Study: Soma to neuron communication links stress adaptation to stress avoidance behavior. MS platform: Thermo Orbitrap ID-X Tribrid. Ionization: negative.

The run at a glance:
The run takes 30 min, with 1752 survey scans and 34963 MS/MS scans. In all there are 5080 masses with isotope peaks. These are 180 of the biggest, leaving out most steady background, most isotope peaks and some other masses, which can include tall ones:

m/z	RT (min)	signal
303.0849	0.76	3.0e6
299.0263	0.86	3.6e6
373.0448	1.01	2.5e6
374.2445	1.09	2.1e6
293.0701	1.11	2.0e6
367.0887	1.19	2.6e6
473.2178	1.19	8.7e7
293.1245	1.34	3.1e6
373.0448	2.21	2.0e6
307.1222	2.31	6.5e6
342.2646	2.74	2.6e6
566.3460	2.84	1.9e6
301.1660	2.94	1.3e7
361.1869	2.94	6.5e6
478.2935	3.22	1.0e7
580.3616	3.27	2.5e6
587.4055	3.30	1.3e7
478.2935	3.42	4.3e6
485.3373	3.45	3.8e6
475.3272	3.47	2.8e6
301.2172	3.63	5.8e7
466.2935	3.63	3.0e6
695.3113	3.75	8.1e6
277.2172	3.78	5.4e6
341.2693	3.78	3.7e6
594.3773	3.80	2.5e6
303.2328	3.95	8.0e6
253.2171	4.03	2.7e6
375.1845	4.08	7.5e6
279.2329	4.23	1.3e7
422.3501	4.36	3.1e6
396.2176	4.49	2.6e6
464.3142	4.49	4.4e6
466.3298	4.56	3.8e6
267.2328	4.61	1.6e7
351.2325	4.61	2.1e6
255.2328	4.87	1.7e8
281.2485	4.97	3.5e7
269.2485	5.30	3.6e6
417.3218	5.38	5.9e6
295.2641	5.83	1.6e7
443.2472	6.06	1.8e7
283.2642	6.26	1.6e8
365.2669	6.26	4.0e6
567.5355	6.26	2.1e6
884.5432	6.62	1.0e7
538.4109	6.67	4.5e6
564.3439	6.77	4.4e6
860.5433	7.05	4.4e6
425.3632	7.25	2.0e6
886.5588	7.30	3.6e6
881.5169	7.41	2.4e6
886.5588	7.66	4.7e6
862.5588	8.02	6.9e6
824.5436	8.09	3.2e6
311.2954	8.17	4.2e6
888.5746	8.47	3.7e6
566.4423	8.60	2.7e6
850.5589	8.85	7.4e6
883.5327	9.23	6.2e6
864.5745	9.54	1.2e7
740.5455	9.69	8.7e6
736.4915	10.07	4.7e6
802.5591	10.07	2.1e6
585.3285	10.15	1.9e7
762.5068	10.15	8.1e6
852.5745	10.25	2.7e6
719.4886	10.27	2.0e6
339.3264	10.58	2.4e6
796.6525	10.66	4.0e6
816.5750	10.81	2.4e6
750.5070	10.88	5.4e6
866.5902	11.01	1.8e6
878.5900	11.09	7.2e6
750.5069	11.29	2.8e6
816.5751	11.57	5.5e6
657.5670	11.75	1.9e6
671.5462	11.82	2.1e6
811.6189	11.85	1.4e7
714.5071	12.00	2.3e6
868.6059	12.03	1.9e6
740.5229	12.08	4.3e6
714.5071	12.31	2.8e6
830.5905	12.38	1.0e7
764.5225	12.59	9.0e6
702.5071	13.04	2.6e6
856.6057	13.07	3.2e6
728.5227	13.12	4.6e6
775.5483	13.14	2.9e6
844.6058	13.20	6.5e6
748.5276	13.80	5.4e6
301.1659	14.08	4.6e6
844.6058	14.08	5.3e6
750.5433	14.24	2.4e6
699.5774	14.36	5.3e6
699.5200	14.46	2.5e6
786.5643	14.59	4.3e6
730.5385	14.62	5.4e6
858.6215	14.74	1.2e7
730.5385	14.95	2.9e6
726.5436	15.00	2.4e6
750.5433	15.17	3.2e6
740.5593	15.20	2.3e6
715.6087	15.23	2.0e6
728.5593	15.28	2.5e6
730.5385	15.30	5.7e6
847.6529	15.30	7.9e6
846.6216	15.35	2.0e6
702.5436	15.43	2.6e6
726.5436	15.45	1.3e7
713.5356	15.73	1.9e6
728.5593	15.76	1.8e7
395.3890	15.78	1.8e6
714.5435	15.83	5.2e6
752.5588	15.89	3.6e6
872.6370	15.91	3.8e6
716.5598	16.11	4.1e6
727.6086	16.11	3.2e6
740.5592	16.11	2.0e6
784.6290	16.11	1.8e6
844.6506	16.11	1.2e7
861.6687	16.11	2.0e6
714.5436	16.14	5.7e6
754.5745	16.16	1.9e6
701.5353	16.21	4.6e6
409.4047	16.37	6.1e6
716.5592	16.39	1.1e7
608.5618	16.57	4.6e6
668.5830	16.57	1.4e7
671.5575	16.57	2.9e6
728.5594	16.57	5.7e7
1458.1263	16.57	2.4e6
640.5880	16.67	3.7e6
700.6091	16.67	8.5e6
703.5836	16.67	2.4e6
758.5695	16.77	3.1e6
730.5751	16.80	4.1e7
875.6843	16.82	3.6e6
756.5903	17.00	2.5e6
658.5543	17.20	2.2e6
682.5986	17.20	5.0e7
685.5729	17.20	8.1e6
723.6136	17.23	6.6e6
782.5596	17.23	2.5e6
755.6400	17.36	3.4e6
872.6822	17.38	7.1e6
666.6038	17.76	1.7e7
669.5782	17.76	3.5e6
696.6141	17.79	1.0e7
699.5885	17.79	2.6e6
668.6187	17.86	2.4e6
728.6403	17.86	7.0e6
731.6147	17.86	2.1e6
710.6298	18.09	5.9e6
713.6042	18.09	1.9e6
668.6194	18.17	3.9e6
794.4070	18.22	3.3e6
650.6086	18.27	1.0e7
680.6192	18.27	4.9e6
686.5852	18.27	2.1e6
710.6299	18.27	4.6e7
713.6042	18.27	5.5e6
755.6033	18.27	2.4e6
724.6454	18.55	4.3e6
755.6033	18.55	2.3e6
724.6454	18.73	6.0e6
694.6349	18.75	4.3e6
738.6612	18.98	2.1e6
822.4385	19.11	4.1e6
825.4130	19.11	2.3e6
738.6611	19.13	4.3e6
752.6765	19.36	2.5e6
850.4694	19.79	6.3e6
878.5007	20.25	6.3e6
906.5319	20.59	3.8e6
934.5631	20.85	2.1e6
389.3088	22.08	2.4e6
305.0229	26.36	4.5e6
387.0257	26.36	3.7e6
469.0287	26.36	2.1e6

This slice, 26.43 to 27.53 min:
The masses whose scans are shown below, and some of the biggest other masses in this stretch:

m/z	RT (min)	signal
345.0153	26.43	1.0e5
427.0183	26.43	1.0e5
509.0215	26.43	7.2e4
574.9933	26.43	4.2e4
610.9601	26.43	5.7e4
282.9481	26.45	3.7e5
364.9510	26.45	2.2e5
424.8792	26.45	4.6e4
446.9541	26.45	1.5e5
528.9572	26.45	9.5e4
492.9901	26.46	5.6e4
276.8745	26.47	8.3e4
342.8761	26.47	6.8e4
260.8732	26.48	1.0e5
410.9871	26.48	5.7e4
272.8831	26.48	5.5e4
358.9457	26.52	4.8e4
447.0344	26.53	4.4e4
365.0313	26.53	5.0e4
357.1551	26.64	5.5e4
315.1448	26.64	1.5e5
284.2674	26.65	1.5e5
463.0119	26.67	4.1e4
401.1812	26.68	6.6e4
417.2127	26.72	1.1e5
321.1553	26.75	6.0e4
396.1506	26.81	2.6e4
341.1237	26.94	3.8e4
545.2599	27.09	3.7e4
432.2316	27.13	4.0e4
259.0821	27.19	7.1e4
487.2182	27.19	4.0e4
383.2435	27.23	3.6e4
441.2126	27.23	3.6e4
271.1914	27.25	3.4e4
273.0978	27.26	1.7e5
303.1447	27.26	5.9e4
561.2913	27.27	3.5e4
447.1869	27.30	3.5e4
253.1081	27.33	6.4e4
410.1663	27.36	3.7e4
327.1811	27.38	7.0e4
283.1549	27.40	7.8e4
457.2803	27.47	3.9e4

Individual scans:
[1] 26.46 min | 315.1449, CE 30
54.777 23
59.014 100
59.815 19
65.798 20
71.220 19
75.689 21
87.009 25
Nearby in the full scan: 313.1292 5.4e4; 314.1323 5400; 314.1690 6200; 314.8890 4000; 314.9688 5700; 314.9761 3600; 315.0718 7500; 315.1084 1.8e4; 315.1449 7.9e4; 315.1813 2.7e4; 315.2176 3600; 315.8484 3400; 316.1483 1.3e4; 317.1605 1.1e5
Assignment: Tentative composition C15H23O7-. Estimated probability 0.68.
Assigned peaks: 87.009 C3H3O3-; 59.014 C2H3O2-

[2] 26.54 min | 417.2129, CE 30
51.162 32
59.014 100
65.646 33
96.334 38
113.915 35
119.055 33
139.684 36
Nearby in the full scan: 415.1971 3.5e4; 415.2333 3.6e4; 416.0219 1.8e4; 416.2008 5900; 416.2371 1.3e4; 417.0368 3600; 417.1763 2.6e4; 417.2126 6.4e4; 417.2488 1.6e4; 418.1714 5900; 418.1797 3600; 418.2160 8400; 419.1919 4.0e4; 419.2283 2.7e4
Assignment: The ion is C20H33O9-. This scan alone may not settle the call. Much of the strong signal is not assigned to this ion.

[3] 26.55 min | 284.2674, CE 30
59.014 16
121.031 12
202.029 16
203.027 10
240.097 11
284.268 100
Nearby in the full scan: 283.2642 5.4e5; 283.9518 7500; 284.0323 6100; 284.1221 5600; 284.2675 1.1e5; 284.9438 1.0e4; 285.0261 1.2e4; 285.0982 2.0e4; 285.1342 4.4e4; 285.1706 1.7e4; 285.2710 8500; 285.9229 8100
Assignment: Tentative composition C18H35O2-. What was isolated is the M+1 isotope of that ion.

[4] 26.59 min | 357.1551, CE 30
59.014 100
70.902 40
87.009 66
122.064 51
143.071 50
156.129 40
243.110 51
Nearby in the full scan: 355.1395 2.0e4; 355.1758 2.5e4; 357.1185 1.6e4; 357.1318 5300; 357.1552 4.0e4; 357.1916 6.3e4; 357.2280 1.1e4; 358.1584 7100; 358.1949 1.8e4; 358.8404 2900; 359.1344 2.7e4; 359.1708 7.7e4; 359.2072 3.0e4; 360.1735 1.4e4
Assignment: Tentative composition C17H25O8-. Estimated probability 0.51. The spectrum may be mixed.
Assigned peaks: 143.071 C7H11O3-; 87.009 C3H3O3-; 59.014 C2H3O2-

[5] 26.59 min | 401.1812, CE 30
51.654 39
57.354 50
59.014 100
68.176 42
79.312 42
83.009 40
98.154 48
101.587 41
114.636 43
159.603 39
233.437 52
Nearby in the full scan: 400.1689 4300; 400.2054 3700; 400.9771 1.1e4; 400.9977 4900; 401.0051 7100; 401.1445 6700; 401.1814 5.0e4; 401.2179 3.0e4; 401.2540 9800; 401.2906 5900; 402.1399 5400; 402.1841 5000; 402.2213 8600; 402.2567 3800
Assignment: The ion is C19H29O9-. This scan alone may not settle the call. Much of the strong signal is not assigned to this ion. The spectrum may be mixed.

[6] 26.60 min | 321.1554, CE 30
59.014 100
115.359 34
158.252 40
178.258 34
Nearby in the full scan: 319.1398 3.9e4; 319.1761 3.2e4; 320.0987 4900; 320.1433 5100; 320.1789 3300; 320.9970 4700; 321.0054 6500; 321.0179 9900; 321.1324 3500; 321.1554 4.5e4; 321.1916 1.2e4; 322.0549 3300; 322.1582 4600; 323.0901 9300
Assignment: The ion is C14H25O8-. This scan alone may not settle the call. Much of the strong signal is not assigned to this ion.

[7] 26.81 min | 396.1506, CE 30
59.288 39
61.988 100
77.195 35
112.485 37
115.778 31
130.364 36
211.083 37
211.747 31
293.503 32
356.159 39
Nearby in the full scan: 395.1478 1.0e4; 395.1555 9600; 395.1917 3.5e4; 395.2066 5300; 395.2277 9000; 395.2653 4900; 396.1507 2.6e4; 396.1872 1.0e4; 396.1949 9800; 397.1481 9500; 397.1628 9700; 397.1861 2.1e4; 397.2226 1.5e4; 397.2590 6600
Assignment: Tentative composition C15H26NO11-. Much of the strong signal is not assigned to this ion.

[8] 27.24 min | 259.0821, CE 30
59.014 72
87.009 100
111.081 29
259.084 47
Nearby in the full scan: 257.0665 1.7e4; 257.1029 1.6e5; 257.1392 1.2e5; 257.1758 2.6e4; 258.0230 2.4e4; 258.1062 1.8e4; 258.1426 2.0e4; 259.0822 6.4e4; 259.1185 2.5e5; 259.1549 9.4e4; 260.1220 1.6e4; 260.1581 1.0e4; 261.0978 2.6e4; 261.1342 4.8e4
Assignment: The ion is C11H15O7-. Estimated probability 0.99.
Assigned peaks: 259.084 C11H15O7- (precursor); 111.081 C7H11O-; 87.009 C3H3O3-; 59.014 C2H3O2-

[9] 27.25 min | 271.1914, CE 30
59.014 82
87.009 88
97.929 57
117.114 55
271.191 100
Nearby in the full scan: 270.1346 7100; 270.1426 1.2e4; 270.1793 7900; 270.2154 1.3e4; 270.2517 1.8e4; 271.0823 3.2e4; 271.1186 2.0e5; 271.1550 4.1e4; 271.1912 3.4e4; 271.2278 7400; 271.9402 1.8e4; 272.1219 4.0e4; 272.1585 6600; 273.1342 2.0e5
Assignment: The ion is C15H27O4-. Estimated probability 0.91.
Assigned peaks: 271.191 C15H27O4- (precursor); 87.009 C3H3O3-; 59.014 C2H3O2-

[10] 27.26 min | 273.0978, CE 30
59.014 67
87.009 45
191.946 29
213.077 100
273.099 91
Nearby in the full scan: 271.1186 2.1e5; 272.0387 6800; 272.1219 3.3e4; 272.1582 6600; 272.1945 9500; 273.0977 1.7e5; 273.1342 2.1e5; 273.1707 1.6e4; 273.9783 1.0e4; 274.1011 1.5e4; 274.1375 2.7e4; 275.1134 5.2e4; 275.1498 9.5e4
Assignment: The ion is C12H17O7-. Estimated probability 0.99.
Assigned peaks: 273.099 C12H17O7- (precursor); 213.077 C10H13O5-; 87.009 C3H3O3-; 59.014 C2H3O2-

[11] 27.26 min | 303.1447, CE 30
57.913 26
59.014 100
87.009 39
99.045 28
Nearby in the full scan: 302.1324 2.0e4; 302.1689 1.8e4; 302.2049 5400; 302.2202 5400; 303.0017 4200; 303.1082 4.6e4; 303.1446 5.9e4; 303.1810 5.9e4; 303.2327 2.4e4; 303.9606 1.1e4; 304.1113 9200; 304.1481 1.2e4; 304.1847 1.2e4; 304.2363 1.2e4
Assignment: The ion is C14H23O7-. Estimated probability 0.98.
Assigned peaks: 99.045 C5H7O2-; 87.009 C3H3O3-; 59.014 C2H3O2-

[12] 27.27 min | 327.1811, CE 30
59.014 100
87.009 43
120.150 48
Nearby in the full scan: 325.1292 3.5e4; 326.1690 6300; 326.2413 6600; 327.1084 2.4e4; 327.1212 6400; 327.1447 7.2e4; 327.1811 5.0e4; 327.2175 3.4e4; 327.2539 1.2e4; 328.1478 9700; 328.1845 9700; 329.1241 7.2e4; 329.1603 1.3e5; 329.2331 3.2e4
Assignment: The ion is C17H27O6-. Estimated probability 0.91.
Assigned peaks: 87.009 C3H3O3-; 59.014 C2H3O2-

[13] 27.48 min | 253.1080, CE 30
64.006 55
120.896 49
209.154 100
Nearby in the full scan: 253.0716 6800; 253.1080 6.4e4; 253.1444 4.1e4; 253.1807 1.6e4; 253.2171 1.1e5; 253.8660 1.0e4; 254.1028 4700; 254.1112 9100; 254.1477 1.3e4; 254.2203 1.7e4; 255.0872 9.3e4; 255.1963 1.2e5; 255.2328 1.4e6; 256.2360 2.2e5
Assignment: Tentative composition C13H17O5-. This ion alone may not settle the call. The spectrum may be mixed.

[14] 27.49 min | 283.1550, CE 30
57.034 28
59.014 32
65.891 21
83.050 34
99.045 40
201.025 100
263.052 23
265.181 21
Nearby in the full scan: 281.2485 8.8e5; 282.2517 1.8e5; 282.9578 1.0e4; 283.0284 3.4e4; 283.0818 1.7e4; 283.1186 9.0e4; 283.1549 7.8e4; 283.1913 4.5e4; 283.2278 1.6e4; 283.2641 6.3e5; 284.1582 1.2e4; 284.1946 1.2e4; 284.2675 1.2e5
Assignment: Tentative composition C15H23O5-. This scan alone may not settle the call. The spectrum may be mixed.

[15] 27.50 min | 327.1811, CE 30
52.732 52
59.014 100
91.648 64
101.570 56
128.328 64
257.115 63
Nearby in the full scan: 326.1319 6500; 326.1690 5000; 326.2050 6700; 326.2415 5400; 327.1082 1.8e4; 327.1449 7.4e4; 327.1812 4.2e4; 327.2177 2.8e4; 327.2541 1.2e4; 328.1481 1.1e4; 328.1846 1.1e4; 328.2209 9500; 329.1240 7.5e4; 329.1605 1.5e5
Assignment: The ion is C17H27O6-. This scan alone may not settle the call. Much of the strong signal is not assigned to this ion. The spectrum may be mixed.

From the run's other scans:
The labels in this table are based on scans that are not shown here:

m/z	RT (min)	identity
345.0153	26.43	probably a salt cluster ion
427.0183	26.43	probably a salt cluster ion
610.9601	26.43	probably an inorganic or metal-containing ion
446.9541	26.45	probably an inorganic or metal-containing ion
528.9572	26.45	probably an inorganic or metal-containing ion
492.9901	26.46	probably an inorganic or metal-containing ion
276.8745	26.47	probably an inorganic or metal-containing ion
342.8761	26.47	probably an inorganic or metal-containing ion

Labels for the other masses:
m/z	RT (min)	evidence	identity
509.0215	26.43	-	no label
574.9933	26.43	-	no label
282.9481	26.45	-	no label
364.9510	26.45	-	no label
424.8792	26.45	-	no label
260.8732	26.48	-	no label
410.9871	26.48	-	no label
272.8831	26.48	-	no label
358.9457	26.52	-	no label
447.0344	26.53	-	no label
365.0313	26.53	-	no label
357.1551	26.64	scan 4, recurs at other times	tentatively C17H25O8- (the spectrum may be mixed) (perhaps background, or a peak's tail)
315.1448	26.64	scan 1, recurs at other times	tentatively C15H23O7- (perhaps background, or a peak's tail)
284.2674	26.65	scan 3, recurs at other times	perhaps an isotope peak of C18H35O2- (perhaps background, or a peak's tail)
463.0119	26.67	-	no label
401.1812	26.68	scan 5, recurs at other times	probably C19H29O9- (the spectrum may be mixed) (perhaps background, or a peak's tail)
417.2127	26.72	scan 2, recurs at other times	probably C20H33O9- (the spectrum may be mixed) (perhaps background, or a peak's tail)
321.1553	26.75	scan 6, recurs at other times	probably C14H25O8- (the spectrum may be mixed) (perhaps background, or a peak's tail)
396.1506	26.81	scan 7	tentatively C15H26NO11- (the spectrum may be mixed)
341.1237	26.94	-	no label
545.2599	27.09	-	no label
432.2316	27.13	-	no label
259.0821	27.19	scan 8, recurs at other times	C11H15O7- (perhaps background, or a peak's tail)
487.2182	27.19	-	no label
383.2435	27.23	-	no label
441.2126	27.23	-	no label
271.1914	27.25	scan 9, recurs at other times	C15H27O4- (perhaps background, or a peak's tail)
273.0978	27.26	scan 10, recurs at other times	C12H17O7- (perhaps background, or a peak's tail)
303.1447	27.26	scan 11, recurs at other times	C14H23O7- (perhaps background, or a peak's tail)
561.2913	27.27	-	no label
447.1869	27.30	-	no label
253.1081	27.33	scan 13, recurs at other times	tentatively C13H17O5- (the spectrum may be mixed) (perhaps background, or a peak's tail)
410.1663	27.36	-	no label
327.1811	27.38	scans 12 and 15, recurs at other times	C17H27O6- (perhaps background, or a peak's tail)
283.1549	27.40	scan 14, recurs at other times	tentatively C15H23O5- (the spectrum may be mixed) (perhaps background, or a peak's tail)
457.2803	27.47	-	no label